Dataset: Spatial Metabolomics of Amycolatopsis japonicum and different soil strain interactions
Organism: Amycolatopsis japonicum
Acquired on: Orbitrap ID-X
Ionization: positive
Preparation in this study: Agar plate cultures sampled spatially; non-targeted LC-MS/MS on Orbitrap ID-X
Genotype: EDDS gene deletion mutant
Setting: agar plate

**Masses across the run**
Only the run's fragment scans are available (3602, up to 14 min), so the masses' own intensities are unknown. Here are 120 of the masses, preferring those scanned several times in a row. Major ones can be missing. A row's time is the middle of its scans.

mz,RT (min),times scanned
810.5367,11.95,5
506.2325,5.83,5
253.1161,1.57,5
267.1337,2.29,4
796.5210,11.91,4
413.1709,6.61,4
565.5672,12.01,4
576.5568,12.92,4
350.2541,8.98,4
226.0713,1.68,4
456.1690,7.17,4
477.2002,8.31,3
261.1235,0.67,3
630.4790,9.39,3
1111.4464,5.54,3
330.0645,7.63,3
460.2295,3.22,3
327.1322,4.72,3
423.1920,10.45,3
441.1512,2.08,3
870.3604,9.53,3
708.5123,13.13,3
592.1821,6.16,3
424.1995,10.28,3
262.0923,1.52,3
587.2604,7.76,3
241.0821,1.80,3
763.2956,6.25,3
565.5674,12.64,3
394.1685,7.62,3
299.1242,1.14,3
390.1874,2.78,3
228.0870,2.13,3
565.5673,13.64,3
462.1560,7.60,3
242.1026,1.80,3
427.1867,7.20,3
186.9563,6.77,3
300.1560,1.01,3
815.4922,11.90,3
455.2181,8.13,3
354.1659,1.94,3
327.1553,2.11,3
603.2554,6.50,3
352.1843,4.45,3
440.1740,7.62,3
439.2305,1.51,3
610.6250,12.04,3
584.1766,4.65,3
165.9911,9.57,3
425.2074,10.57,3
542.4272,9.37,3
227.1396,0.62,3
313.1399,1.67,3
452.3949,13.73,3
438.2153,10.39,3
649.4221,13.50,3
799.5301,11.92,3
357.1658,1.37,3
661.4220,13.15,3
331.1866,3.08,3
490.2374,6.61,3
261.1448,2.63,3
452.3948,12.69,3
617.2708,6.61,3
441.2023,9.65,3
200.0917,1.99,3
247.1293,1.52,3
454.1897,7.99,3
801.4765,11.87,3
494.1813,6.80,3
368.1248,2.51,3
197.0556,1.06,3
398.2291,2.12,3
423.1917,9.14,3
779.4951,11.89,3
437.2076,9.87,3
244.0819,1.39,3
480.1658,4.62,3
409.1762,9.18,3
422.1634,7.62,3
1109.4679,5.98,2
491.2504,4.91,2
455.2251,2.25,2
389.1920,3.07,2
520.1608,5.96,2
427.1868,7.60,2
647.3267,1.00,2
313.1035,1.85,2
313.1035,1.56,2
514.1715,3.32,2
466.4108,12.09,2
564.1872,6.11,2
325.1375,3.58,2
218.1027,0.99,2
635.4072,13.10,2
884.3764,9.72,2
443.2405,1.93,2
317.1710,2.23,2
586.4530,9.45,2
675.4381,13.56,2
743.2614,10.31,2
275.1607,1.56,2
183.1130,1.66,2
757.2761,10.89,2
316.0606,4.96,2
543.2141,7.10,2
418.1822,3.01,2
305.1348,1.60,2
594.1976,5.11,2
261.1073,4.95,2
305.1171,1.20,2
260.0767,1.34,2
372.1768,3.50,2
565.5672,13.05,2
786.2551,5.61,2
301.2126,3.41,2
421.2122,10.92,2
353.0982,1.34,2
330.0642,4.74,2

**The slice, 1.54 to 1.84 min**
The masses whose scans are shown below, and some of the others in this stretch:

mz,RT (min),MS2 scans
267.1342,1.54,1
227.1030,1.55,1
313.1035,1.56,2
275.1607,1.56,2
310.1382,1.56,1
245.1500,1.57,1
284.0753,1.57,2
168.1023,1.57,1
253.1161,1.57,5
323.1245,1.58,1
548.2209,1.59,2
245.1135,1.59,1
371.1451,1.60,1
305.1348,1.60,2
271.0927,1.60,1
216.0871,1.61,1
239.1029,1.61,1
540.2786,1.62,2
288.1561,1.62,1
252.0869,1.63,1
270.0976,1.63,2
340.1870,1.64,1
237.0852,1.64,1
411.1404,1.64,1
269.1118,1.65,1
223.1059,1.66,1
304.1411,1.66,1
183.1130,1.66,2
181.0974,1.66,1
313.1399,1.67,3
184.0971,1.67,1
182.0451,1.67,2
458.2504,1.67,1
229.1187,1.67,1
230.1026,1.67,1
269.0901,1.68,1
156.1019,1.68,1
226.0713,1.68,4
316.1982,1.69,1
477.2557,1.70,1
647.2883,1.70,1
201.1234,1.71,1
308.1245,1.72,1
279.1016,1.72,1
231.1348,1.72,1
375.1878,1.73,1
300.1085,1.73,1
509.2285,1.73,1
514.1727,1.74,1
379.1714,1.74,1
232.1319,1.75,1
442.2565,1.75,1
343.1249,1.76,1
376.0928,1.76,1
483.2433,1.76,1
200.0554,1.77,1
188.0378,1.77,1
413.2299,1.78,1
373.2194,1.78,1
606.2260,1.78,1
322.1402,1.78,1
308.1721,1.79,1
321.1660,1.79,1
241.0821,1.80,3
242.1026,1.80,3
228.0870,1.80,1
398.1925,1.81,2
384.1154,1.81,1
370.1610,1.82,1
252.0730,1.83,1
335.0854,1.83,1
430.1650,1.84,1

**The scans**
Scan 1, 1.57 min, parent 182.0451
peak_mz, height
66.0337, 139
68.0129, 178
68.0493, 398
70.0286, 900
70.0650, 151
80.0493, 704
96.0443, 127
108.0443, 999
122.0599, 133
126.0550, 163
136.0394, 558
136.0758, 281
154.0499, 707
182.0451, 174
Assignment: Composition C8H8NO4+; not identified further.
Annotated peaks:
  66.0337: C4H4N+
  68.0129: C3H2NO+
  68.0493: C4H6N+
  70.0286: C3H4NO+
  80.0493: C5H6N+
  96.0443: C5H6NO+ (loss of C3H2O3)
  108.0443: C6H6NO+ (loss of C2H2O3)
  126.0550: C6H8NO2+ (loss of C2O2)
  136.0394: C7H6NO2+ (loss of CH2O2)
  154.0499: C7H8NO3+ (loss of CO)
  182.0451: C8H8NO4+ precursor

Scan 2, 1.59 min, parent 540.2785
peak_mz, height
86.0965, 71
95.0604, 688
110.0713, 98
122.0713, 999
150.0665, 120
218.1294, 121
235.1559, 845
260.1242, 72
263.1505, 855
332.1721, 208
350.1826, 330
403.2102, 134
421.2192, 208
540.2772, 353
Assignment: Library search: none. No formula scored well. By mass alone: 122.0713 C6H8N3+, 110.0713 C5H8N3+, 95.0604 C5H7N2+, 86.0965 C5H12N+.

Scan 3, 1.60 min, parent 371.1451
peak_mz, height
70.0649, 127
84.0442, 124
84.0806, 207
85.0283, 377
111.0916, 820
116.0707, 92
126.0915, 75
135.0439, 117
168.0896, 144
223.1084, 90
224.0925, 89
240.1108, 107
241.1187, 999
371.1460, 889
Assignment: Ion formula probably C16H23N2O8+.
Annotated peaks:
  70.0649: C4H8N+
  84.0442: C4H6NO+
  84.0806: C5H10N+
  85.0283: C4H5O2+
  111.0916: C6H11N2+
  116.0707: C5H10NO2+
  126.0915: C7H12NO+
  135.0439: C8H7O2+
  168.0896: C8H12N2O2+•
  223.1084: C11H15N2O3+
  224.0925: C11H14NO4+
  240.1108: C11H16N2O4+•
  241.1187: C11H17N2O4+
  371.1460: C16H23N2O8+ precursor

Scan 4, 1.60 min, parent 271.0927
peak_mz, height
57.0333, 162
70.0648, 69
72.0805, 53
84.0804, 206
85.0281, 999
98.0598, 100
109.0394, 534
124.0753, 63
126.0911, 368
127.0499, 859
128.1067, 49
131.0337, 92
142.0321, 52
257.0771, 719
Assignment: Composition C11H15N2O6+; not identified further.
Annotated peaks:
  57.0333: C3H5O+
  70.0648: C4H8N+
  72.0805: C4H10N+
  84.0804: C5H10N+
  85.0281: C4H5O2+
  98.0598: C5H8NO+
  109.0394: C5H5N2O+
  124.0753: C7H10NO+
  126.0911: C7H12NO+
  127.0499: C5H7N2O2+
  131.0337: C5H7O4+
  257.0771: C10H13N2O6+ (loss of CH2)

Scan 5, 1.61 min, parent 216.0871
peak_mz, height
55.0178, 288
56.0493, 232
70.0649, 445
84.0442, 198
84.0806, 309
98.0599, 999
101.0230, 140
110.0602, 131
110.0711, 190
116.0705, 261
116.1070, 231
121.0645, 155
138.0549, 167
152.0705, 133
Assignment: Ion C9H14NO5+, likely [M+H]+ of C9H13NO5; structure open.
Annotated peaks:
  55.0178: C3H3O+
  56.0493: C3H6N+
  70.0649: C4H8N+
  84.0442: C4H6NO+
  84.0806: C5H10N+
  98.0599: C5H8NO+
  101.0230: C4H5O3+
  110.0602: C6H8NO+
  116.0705: C5H10NO2+
  116.1070: C6H14NO+ (loss of C3O4)
  121.0645: C8H9O+ (loss of CH5NO4)
  138.0549: C7H8NO2+ (loss of C2H6O3)
  152.0705: C8H10NO2+ (loss of CH2O2 + H2O)

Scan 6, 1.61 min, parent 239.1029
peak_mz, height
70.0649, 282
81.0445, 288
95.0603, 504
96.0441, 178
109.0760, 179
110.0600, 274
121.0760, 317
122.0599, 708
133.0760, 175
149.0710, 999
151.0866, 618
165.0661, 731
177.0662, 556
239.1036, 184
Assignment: Ion C11H15N2O4+, likely [M+H]+ of C11H14N2O4; structure open.
Candidates for C11H14N2O4 [M+H]+, with the chance of each:
  0.06 CN=CC1=C(C(=O)O)N2C(=O)C(C(C)O)C2C1
  0.04 CC1(C(=O)O)N=C2C=CC=CN2C(C)(O)C1O
  0.90 none of these
Annotated peaks:
  70.0649: C4H8N+
  81.0445: C4H5N2+
  95.0603: C5H7N2+
  96.0441: C5H6NO+
  109.0760: C6H9N2+
  110.0600: C6H8NO+
  121.0760: C7H9N2+
  122.0599: C7H8NO+
  133.0760: C8H9N2+
  149.0710: C8H9N2O+ (loss of C3H6O3)
  151.0866: C8H11N2O+ (loss of C3H4O3)
  165.0661: C8H9N2O2+ (loss of C3H6O2)
  177.0662: C9H9N2O2+ (loss of C2H6O2)
  239.1036: C11H15N2O4+ precursor

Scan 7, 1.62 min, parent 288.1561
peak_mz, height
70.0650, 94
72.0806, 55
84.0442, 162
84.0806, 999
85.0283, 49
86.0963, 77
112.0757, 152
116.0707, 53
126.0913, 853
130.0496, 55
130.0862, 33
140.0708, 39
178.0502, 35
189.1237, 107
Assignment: Ion C12H22N3O5+, likely [M+H]+ of C12H21N3O5; structure open. Likely class: Carboxylic acids and derivatives.
Candidates for C12H21N3O5 [M+H]+, with the chance of each:
  0.18 CC(=O)NCCCCC(NC(=O)CNC(C)=O)C(=O)O (in silico)
  0.82 none of these
Annotated peaks:
  70.0650: C4H8N+
  72.0806: C4H10N+
  84.0442: C4H6NO+
  84.0806: C5H10N+
  85.0283: C4H5O2+
  86.0963: C5H12N+
  112.0757: C6H10NO+
  116.0707: C5H10NO2+
  126.0913: C7H12NO+
  130.0496: C5H8NO3+
  189.1237: C8H17N2O3+ (loss of C4H5NO2)

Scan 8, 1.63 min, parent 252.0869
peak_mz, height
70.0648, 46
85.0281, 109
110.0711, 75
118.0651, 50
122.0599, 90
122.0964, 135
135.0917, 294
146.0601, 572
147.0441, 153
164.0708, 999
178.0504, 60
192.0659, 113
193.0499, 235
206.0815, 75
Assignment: Ion C12H14NO5+, likely [M+H]+ of C12H13NO5; structure open.
Candidates for C12H13NO5 [M+H]+, with the chance of each:
  0.42 2-acetamido-3-(3-formyl-4-hydroxyphenyl)propanoic acid, CC(=O)NC(Cc1ccc(O)c(C=O)c1)C(=O)O
  0.03 2-(4-acetamidophenyl)butanedioic acid, CC(=O)Nc1ccc(C(CC(=O)O)C(=O)O)cc1
  0.55 none of these
Annotated peaks:
  70.0648: C4H8N+
  85.0281: C4H5O2+
  118.0651: C8H8N+
  122.0599: C7H8NO+
  122.0964: C8H12N+
  146.0601: C9H8NO+
  147.0441: C9H7O2+
  164.0708: C9H10NO2+ (loss of C3H4O3)
  178.0504: C9H8NO3+ (loss of C3H6O2)
  192.0659: C10H10NO3+ (loss of C2H4O2)
  193.0499: C10H9O4+ (loss of C2H5NO)
  206.0815: C11H12NO3+ (loss of CH2O2)

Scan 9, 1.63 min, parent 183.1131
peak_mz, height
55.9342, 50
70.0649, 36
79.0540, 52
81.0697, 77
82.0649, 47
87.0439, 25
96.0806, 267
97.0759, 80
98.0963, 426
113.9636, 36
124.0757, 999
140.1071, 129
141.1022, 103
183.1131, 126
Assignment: Composition C9H15N2O2+; not identified further.
Annotated peaks:
  79.0540: C6H7+
  81.0697: C6H9+
  82.0649: C5H8N+
  96.0806: C6H10N+ (loss of C3H5NO2)
  97.0759: C5H9N2+ (loss of C4H6O2)
  98.0963: C6H12N+ (loss of C3H3NO2)
  124.0757: C7H10NO+ (loss of C2H5NO)
  140.1071: C8H14NO+ (loss of HNCO)
  141.1022: C7H13N2O+ (loss of C2H2O)
  183.1131: C9H15N2O2+ precursor

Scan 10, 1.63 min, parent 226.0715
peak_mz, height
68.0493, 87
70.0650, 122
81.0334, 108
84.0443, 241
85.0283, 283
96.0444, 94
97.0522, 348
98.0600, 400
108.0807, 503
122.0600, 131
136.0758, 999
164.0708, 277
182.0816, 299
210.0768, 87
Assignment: Ion formula probably C10H12NO5+.
Annotated peaks:
  68.0493: C4H6N+
  70.0650: C4H8N+
  81.0334: C5H5O+
  84.0443: C4H6NO+
  85.0283: C4H5O2+
  96.0444: C5H6NO+
  98.0600: C5H8NO+
  108.0807: C7H10N+
  122.0600: C7H8NO+
  136.0758: C8H10NO+ (loss of C2H2O4)
  164.0708: C9H10NO2+ (loss of CH2O3)
  182.0816: C9H12NO3+ (loss of CO2)

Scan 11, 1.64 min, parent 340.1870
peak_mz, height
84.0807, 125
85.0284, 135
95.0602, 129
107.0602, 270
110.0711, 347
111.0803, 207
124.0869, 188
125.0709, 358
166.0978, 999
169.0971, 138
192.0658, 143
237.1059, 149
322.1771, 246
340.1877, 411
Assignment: Ion formula probably C16H26N3O5+.
Annotated peaks:
  84.0807: C5H10N+
  85.0284: C4H5O2+
  95.0602: C5H7N2+
  107.0602: C6H7N2+
  110.0711: C5H8N3+
  111.0803: C7H11O+
  124.0869: C6H10N3+
  125.0709: C6H9N2O+
  166.0978: C8H12N3O+
  169.0971: C8H13N2O2+
  192.0658: C10H10NO3+
  322.1771: C16H24N3O4+ (loss of H2O)
  340.1877: C16H26N3O5+ precursor

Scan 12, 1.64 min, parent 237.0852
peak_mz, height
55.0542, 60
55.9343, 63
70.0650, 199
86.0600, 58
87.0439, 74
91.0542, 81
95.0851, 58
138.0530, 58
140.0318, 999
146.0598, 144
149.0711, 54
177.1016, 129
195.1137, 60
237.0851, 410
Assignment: Ion C9H14N2NaO4+, likely [M+Na]+ of C9H14N2O4; structure open. This scan alone may not settle the call.
Candidates for C9H14N2O4 [M+Na]+, with the chance of each:
  0.09 1-(2-acetamidoacetyl)pyrrolidine-2-carboxylic acid, CC(=O)NCC(=O)N1CCCC1C(=O)O
  0.03 CC(NC=O)C(=O)N1CCCC1C(=O)O (in silico)
  0.88 none of these
Annotated peaks:
  55.0542: C4H7+
  70.0650: C4H8N+
  86.0600: C4H8NO+
  87.0439: C4H7O2+
  91.0542: C7H7+
  95.0851: C7H11+
  138.0530: C5H9NNaO2+ (loss of C4H5NO2)
  140.0318: C4H7NNaO3+ (loss of C5H7NO)
  146.0598: C9H8NO+
  149.0711: C8H9N2O+
  237.0851: C9H14N2NaO4+ precursor

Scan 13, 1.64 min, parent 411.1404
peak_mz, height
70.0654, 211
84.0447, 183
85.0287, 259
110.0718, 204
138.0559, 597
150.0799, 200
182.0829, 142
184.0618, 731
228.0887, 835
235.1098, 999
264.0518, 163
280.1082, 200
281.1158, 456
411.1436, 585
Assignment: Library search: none. No formula scored well. By mass alone: 85.0287 C4H5O2+, 84.0447 C4H6NO+, 70.0654 C4H8N+. Often a marker: 84.0447 (glutamate or glutamine fragment), 70.0654 (proline immonium); isomers are possible.

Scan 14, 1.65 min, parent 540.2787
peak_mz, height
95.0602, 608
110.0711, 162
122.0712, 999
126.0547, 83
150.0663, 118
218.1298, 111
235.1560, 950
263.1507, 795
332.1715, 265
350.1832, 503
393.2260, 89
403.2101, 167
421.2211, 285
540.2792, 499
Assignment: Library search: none. No formula scored well. By mass alone: 126.0547 C6H8NO2+, 122.0712 C6H8N3+, 110.0711 C5H8N3+, 95.0602 C5H7N2+. Often a marker: 110.0711 (histidine immonium); isomers are possible.

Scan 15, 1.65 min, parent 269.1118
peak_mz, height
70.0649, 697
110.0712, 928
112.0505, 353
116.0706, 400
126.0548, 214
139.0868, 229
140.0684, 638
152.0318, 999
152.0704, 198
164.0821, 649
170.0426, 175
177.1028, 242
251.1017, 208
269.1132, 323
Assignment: Ion C10H18N2NaO5+, likely [M+Na]+ of C10H18N2O5; structure open. This scan alone may not settle the call.
Candidates for C10H18N2O5 [M+Na]+, with the chance of each:
  0.07 gamma-glutamylvaline, CC(C)C(NC(=O)CCC(N)C(=O)O)C(=O)O
  0.05 CC(C)C(N)C(=O)OC(=O)CCC(N)C(=O)O
  0.88 none of these
Annotated peaks:
  70.0649: C4H8N+
  116.0706: C5H10NO2+
  126.0548: C6H8NO2+
  139.0868: C7H11N2O+
  140.0684: C5H11NNaO2+
  152.0318: C5H7NNaO3+
  152.0704: C8H10NO2+
  170.0426: C5H9NNaO4+ (loss of C5H9NO)
  177.1028: C10H13N2O+
  269.1132: C10H18N2NaO5+ precursor

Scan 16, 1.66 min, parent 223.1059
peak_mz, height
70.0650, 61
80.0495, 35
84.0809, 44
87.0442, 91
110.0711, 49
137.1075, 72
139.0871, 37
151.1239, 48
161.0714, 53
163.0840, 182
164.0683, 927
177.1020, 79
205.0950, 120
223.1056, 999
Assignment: Ion formula probably C9H16N2NaO3+.
Annotated peaks:
  70.0650: C4H8N+
  84.0809: C5H10N+
  87.0442: C4H7O2+
  137.1075: C8H13N2+ (loss of CH3NaO3)
  163.0840: C7H12N2NaO+ (loss of C2H4O2)
  164.0683: C7H11NNaO2+ (loss of C2H5NO)
  205.0950: C9H14N2NaO2+ (loss of H2O)
  223.1056: C9H16N2NaO3+ precursor

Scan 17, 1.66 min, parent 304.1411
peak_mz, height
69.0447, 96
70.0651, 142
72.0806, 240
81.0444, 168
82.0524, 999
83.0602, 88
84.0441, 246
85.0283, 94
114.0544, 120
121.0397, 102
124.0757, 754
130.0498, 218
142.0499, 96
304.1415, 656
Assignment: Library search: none. Tentative formulas, best first: C14H18N5O3+, score 0.37. By mass alone: 142.0499 C6H8NO3+, 130.0498 C5H8NO3+, 124.0757 C7H10NO+, 114.0544 C5H8NO2+, 85.0283 C4H5O2+, 84.0441 C4H6NO+, 83.0602 C4H7N2+, 81.0444 C4H5N2+, 72.0806 C4H10N+, 70.0651 C4H8N+, 69.0447 C3H5N2+. Often a marker: 84.0441 (glutamate or glutamine fragment); isomers are possible.

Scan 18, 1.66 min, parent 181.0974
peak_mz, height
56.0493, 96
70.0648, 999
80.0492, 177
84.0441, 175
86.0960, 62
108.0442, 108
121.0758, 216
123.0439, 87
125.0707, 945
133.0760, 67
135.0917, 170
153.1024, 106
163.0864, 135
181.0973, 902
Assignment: Composition C9H13N2O2+; not identified further.
Annotated peaks:
  56.0493: C3H6N+
  70.0648: C4H8N+
  80.0492: C5H6N+
  84.0441: C4H6NO+ (loss of C5H7NO)
  108.0442: C6H6NO+ (loss of C3H7NO)
  121.0758: C7H9N2+ (loss of C2H4O2)
  123.0439: C7H7O2+ (loss of C2H6N2)
  125.0707: C6H9N2O+ (loss of C3H4O)
  133.0760: C8H9N2+ (loss of CH4O2)
  135.0917: C8H11N2+ (loss of CH2O2)
  153.1024: C8H13N2O+ (loss of CO)
  163.0864: C9H11N2O+ (loss of H2O)
  181.0973: C9H13N2O2+ precursor

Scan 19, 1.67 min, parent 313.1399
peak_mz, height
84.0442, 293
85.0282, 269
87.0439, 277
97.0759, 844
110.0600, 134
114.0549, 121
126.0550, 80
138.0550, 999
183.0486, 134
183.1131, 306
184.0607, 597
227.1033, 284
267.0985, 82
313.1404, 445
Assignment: Composition C14H21N2O6+; not identified further.
Annotated peaks:
  84.0442: C4H6NO+
  85.0282: C4H5O2+
  87.0439: C4H7O2+
  97.0759: C5H9N2+
  110.0600: C6H8NO+
  114.0549: C5H8NO2+
  126.0550: C6H8NO2+
  138.0550: C7H8NO2+
  183.1131: C9H15N2O2+
  184.0607: C8H10NO4+
  227.1033: C10H15N2O4+ (loss of C4H6O2)
  313.1404: C14H21N2O6+ precursor

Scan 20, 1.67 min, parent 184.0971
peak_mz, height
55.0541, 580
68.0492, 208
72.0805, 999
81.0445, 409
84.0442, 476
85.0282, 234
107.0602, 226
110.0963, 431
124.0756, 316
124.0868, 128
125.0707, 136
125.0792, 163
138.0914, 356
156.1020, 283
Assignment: Composition C9H14NO3+; not identified further. Possibly formed in the source.
Annotated peaks:
  55.0541: C4H7+
  68.0492: C4H6N+
  72.0805: C4H10N+
  84.0442: C4H6NO+
  85.0282: C4H5O2+ (loss of C5H9NO)
  110.0963: C7H12N+ (loss of C2H2O3)
  124.0756: C7H10NO+ (loss of C2H4O2)
  138.0914: C8H12NO+ (loss of CH2O2)
  156.1020: C8H14NO2+ (loss of CO)

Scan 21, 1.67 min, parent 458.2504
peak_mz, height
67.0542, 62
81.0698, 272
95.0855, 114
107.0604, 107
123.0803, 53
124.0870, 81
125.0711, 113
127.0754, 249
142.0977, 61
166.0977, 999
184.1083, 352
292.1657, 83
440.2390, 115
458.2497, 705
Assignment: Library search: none. Tentative formulas, best first: C21H36N3O8+, score 0.86. The first would be C21H35N3O8 as [M+H]+. Assuming C21H36N3O8+: peaks explained: 440.2390 C21H34N3O7+, 292.1657 C15H22N3O3+, 184.1083 C8H14N3O2+, 166.0977 C8H12N3O+, 142.0977 C6H12N3O+, 127.0754 C7H11O2+, 125.0711 C6H9N2O+, 124.0870 C6H10N3+, 123.0803 C8H11O+, 107.0604 C6H7N2+, 95.0855 C7H11+, 81.0698 C6H9+, 67.0542 C5H7+. Mass differences fit H2O to 440.2390.

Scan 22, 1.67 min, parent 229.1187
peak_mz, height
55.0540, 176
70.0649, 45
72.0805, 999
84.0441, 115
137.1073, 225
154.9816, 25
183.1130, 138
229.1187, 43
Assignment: Ion C10H17N2O4+, likely [M+H]+ of C10H16N2O4; structure open.
Candidates, with the chance of each:
  0.07 H-glu-val-oh, CC(C)C(NC(=O)C(N)CCC(=O)O)C(=O)O as [M+H-H2O]+
  0.05 3-(3,6-dioxo-5-propan-2-ylpiperazin-2-yl)propanoic acid, CC(C)C1NC(=O)C(CCC(=O)O)NC1=O as [M+H]+
  0.04 Pyroglutamylvaline, CC(C)C(NC(=O)C1CCC(=O)N1)C(=O)O as [M+H]+
  0.84 none of these
Annotated peaks:
  55.0540: C4H7+
  70.0649: C4H8N+
  72.0805: C4H10N+
  84.0441: C4H6NO+
  137.1073: C8H13N2+ (loss of C2H4O4)
  183.1130: C9H15N2O2+ (loss of CH2O2)
  229.1187: C10H17N2O4+ precursor

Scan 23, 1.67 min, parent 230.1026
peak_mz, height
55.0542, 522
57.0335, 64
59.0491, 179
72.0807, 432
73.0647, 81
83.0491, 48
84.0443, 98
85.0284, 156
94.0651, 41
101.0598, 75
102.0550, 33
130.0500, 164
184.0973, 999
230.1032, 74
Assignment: Composition C10H16NO5+; not identified further. Likely class: Carboxylic acids and derivatives.
Annotated peaks:
  55.0542: C4H7+
  57.0335: C3H5O+
  59.0491: C3H7O+
  72.0807: C4H10N+
  73.0647: C4H9O+
  83.0491: C5H7O+
  84.0443: C4H6NO+
  85.0284: C4H5O2+
  94.0651: C6H8N+
  101.0598: C5H9O2+
  130.0500: C5H8NO3+
  184.0973: C9H14NO3+ (loss of CH2O2)
  230.1032: C10H16NO5+ precursor

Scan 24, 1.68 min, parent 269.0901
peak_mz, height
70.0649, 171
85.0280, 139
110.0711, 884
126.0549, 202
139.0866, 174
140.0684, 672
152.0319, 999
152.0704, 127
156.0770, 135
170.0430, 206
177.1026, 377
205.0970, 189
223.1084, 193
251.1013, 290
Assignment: Ion formula probably C10H18KN2O4+. Another ion of the same compound would help confirm this.

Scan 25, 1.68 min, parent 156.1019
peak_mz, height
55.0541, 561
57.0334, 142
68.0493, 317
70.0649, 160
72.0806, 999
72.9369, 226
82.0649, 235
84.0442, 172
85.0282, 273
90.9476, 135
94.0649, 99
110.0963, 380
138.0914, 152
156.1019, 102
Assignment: Composition C8H14NO2+; not identified further.
Annotated peaks:
  55.0541: C4H7+
  57.0334: C3H5O+ (loss of C5H9NO)
  68.0493: C4H6N+ (loss of C4H8O2)
  70.0649: C4H8N+ (loss of C4H6O2)
  72.0806: C4H10N+ (loss of C4H4O2)
  82.0649: C5H8N+ (loss of C3H6O2)
  84.0442: C4H6NO+ (loss of C4H8O)
  85.0282: C4H5O2+ (loss of C4H9N)
  94.0649: C6H8N+ (loss of C2H6O2)
  110.0963: C7H12N+ (loss of CH2O2)
  138.0914: C8H12NO+ (loss of H2O)
  156.1019: C8H14NO2+ precursor

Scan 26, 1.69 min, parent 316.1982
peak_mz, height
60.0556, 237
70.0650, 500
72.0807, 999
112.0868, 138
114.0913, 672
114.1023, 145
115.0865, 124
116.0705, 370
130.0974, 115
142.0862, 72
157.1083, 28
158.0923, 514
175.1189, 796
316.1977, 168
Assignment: Level 3: related to the [M+H]+ ion of Arg-C5:0, CCCCC(=O)NC(CCCNC(=N)N)C(=O)O, with +C2H3NO (+57.0215 Da). Likely C13H25N5O4, observed as [M+H]+. The formula is firmer than the structure.
Annotated peaks:
  70.0650: C4H8N+
  72.0807: C4H10N+
  112.0868: C5H10N3+
  114.0913: C6H12NO+
  114.1023: C5H12N3+
  115.0865: C5H11N2O+
  116.0705: C5H10NO2+
  130.0974: C5H12N3O+
  142.0862: C7H12NO2+
  157.1083: C6H13N4O+
  158.0923: C6H12N3O2+
  175.1189: C6H15N4O2+
  316.1977: C13H26N5O4+ precursor

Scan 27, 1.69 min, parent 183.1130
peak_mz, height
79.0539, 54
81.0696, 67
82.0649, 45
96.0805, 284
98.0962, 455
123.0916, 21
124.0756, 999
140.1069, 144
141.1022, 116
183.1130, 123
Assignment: Composition C9H15N2O2+; not identified further.
Annotated peaks:
  79.0539: C6H7+
  81.0696: C6H9+
  82.0649: C5H8N+
  96.0805: C6H10N+ (loss of C3H5NO2)
  98.0962: C6H12N+ (loss of C3H3NO2)
  124.0756: C7H10NO+ (loss of C2H5NO)
  140.1069: C8H14NO+ (loss of HNCO)
  141.1022: C7H13N2O+ (loss of C2H2O)
  183.1130: C9H15N2O2+ precursor

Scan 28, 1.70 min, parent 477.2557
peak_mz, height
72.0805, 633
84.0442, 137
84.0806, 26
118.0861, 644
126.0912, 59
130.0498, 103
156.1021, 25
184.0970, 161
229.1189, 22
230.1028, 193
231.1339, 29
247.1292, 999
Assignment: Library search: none. Tentative formulas, best first: C20H37N4O9+, score 0.28. By mass alone: 130.0498 C5H8NO3+, 126.0912 C7H12NO+, 118.0861 C5H12NO2+, 84.0442 C4H6NO+, 72.0805 C4H10N+.

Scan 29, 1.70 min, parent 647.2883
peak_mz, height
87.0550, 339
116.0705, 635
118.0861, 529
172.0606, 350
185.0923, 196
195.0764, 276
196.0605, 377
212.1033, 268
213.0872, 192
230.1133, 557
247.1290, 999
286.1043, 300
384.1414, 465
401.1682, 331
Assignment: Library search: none. No formula scored well. By mass alone: 172.0606 C7H10NO4+, 118.0861 C5H12NO2+, 116.0705 C5H10NO2+, 87.0550 C3H7N2O+.

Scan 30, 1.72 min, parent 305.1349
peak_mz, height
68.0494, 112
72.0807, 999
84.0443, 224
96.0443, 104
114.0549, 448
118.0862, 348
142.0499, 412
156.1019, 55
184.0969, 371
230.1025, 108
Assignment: Ion C12H21N2O7+, likely [M+H]+ of C12H20N2O7; structure open. Likely class: Carboxylic acids and derivatives.
Candidates for C12H20N2O7 [M+H]+, with the chance of each:
  0.09 CC(C)C(NC(=O)CCC(NCC(=O)O)C(=O)O)C(=O)O (in silico)
  0.04 CC(C)C(NC(=O)CNC(CCC(=O)O)C(=O)O)C(=O)O
  0.87 none of these
Annotated peaks:
  68.0494: C4H6N+
  72.0807: C4H10N+
  84.0443: C4H6NO+
  96.0443: C5H6NO+
  114.0549: C5H8NO2+
  118.0862: C5H12NO2+
  142.0499: C6H8NO3+
  156.1019: C8H14NO2+
  184.0969: C9H14NO3+
  230.1025: C10H16NO5+ (loss of C2H5NO2)

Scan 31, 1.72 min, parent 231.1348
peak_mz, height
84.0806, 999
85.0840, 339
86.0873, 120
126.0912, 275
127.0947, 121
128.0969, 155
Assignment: Likely N,N'-Diacetyl-lysine, CC(=O)NCCCCC(NC(C)=O)C(=O)O (C10H18N2O4, [M+H]+).
Candidates for C10H18N2O4 [M+H]+, with the chance of each:
  0.75 N,N'-Diacetyl-lysine, CC(=O)NCCCCC(NC(C)=O)C(=O)O
  0.25 none of these
Annotated peaks:
  84.0806: C5H10N+
  126.0912: C7H12NO+

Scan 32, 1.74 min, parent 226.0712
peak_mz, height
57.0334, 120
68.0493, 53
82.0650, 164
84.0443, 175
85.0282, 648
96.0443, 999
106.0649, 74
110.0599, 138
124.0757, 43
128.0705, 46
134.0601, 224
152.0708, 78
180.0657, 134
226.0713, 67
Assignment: Composition C10H12NO5+; not identified further.
Annotated peaks:
  57.0334: C3H5O+
  68.0493: C4H6N+
  82.0650: C5H8N+
  84.0443: C4H6NO+
  85.0282: C4H5O2+
  96.0443: C5H6NO+
  106.0649: C7H8N+
  110.0599: C6H8NO+
  124.0757: C7H10NO+
  128.0705: C6H10NO2+ (loss of C4H2O3)
  134.0601: C8H8NO+ (loss of C2H4O4)
  152.0708: C8H10NO2+ (loss of C2H2O3)
  180.0657: C9H10NO3+ (loss of CH2O2)
  226.0713: C10H12NO5+ precursor

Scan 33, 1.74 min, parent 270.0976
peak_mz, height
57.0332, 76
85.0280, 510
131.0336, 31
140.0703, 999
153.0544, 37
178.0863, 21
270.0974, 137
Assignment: Ion C12H16NO6+, likely [M+H]+ of C12H15NO6; structure open. Likely class: Carboxylic acids and derivatives.
Annotated peaks:
  57.0332: C3H5O+
  85.0280: C4H5O2+
  140.0703: C7H10NO2+
  270.0974: C12H16NO6+ precursor

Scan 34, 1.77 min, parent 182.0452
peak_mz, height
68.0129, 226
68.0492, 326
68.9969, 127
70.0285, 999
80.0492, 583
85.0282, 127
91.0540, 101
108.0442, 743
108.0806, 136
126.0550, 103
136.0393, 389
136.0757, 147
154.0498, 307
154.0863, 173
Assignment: Composition C8H8NO4+; not identified further.
Annotated peaks:
  68.0129: C3H2NO+
  68.0492: C4H6N+
  68.9969: C3HO2+
  70.0285: C3H4NO+
  80.0492: C5H6N+
  85.0282: C4H5O2+ (loss of C4H3NO2)
  91.0540: C7H7+ (loss of CHNO4)
  108.0442: C6H6NO+ (loss of C2H2O3)
  126.0550: C6H8NO2+ (loss of C2O2)
  136.0393: C7H6NO2+ (loss of CH2O2)
  154.0498: C7H8NO3+ (loss of CO)

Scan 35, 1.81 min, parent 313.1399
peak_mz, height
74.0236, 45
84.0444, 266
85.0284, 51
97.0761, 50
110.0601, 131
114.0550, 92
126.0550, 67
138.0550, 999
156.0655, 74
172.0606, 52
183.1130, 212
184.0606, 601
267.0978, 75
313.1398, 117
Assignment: Composition C14H21N2O6+; not identified further.
Annotated peaks:
  74.0236: C2H4NO2+
  84.0444: C4H6NO+
  85.0284: C4H5O2+
  97.0761: C5H9N2+
  110.0601: C6H8NO+
  114.0550: C5H8NO2+
  126.0550: C6H8NO2+
  138.0550: C7H8NO2+
  156.0655: C7H10NO3+
  172.0606: C7H10NO4+
  183.1130: C9H15N2O2+
  184.0606: C8H10NO4+
  267.0978: C12H15N2O5+ (loss of C2H6O)
  313.1398: C14H21N2O6+ precursor

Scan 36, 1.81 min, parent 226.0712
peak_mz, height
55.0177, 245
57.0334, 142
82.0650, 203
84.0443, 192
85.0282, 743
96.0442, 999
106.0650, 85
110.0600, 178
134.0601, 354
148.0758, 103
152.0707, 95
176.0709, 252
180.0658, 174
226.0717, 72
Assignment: Composition C10H12NO5+; not identified further.
Annotated peaks:
  55.0177: C3H3O+
  57.0334: C3H5O+
  82.0650: C5H8N+
  84.0443: C4H6NO+
  85.0282: C4H5O2+
  96.0442: C5H6NO+
  106.0650: C7H8N+
  110.0600: C6H8NO+
  134.0601: C8H8NO+ (loss of C2H4O4)
  148.0758: C9H10NO+ (loss of CH2O4)
  152.0707: C8H10NO2+ (loss of C2H2O3)
  180.0658: C9H10NO3+ (loss of CH2O2)
  226.0717: C10H12NO5+ precursor

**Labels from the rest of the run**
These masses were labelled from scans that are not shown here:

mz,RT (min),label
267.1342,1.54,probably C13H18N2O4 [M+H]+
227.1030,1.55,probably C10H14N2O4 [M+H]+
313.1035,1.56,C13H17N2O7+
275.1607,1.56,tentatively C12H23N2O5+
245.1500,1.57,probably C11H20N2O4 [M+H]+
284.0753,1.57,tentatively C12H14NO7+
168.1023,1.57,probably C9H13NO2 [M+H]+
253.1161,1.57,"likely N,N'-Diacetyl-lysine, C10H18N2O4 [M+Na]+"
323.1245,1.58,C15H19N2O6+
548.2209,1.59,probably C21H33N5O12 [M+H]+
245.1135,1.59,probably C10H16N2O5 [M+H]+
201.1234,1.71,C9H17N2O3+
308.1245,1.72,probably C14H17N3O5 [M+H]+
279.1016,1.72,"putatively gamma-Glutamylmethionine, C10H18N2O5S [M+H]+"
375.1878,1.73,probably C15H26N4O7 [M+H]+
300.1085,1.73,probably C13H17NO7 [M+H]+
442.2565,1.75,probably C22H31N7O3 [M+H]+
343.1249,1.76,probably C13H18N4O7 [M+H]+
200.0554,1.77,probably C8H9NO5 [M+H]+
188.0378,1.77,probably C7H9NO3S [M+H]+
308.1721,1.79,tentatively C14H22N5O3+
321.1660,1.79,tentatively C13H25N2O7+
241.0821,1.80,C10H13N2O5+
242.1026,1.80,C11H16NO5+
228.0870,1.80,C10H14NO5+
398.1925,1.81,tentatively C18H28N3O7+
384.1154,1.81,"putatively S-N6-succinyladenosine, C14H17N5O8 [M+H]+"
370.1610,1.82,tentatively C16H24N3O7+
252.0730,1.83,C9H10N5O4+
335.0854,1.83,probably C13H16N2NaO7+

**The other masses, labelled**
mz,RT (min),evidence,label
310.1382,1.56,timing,probably [M+Na]+ of the molecule that gives 288.1561 (C12H21N3O5)
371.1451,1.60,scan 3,tentatively C16H23N2O8+
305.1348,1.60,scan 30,probably C12H20N2O7 [M+H]+
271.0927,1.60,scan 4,C11H15N2O6+
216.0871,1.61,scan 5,probably C9H13NO5 [M+H]+
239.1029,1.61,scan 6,probably C11H14N2O4 [M+H]+
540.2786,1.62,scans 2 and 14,no label
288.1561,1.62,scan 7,probably C12H21N3O5 [M+H]+
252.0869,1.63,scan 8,probably C12H13NO5 [M+H]+
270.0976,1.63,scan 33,probably C12H15NO6 [M+H]+
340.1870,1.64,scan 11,tentatively C16H26N3O5+
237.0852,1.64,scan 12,probably C9H14N2O4 [M+Na]+
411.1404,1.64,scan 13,no label
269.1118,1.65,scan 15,probably C10H18N2O5 [M+Na]+
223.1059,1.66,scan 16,tentatively C9H16N2NaO3+
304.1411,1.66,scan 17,no label
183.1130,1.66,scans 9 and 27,C9H15N2O2+
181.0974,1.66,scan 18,C9H13N2O2+
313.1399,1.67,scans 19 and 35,C14H21N2O6+
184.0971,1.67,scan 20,C9H14NO3+
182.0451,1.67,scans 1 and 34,C8H8NO4+
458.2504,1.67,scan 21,no label
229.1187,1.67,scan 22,probably C10H16N2O4 [M+H]+
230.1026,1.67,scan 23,C10H16NO5+
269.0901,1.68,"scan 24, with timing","probably [M+K]+ of the molecule that gives 231.1348 (likely N,N'-Diacetyl-lysine)"
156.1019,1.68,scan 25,C8H14NO2+
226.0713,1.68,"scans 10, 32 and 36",tentatively C10H12NO5+
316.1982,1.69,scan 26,probably C13H25N5O4 [M+H]+
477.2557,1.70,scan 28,no label
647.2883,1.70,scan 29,no label
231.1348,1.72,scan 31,"likely N,N'-Diacetyl-lysine, C10H18N2O4 [M+H]+"
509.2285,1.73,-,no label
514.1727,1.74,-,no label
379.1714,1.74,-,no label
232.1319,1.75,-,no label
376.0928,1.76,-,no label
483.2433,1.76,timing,"probably [2M+Na]+ of the molecule that gives 231.1348 (likely N,N'-Diacetyl-lysine)"
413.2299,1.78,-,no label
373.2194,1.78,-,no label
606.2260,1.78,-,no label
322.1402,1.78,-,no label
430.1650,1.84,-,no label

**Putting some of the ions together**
- At 1.62 min, 2 masses probably come from one molecule, C12H21N3O5: 288.1561 [M+H]+ and 310.1382 [M+Na]+.
- At 1.72 min, 3 masses probably come from one molecule, likely N,N'-Diacetyl-lysine (C10H18N2O4): 231.1348 [M+H]+, 269.0901 [M+K]+ and 483.2433 [2M+Na]+.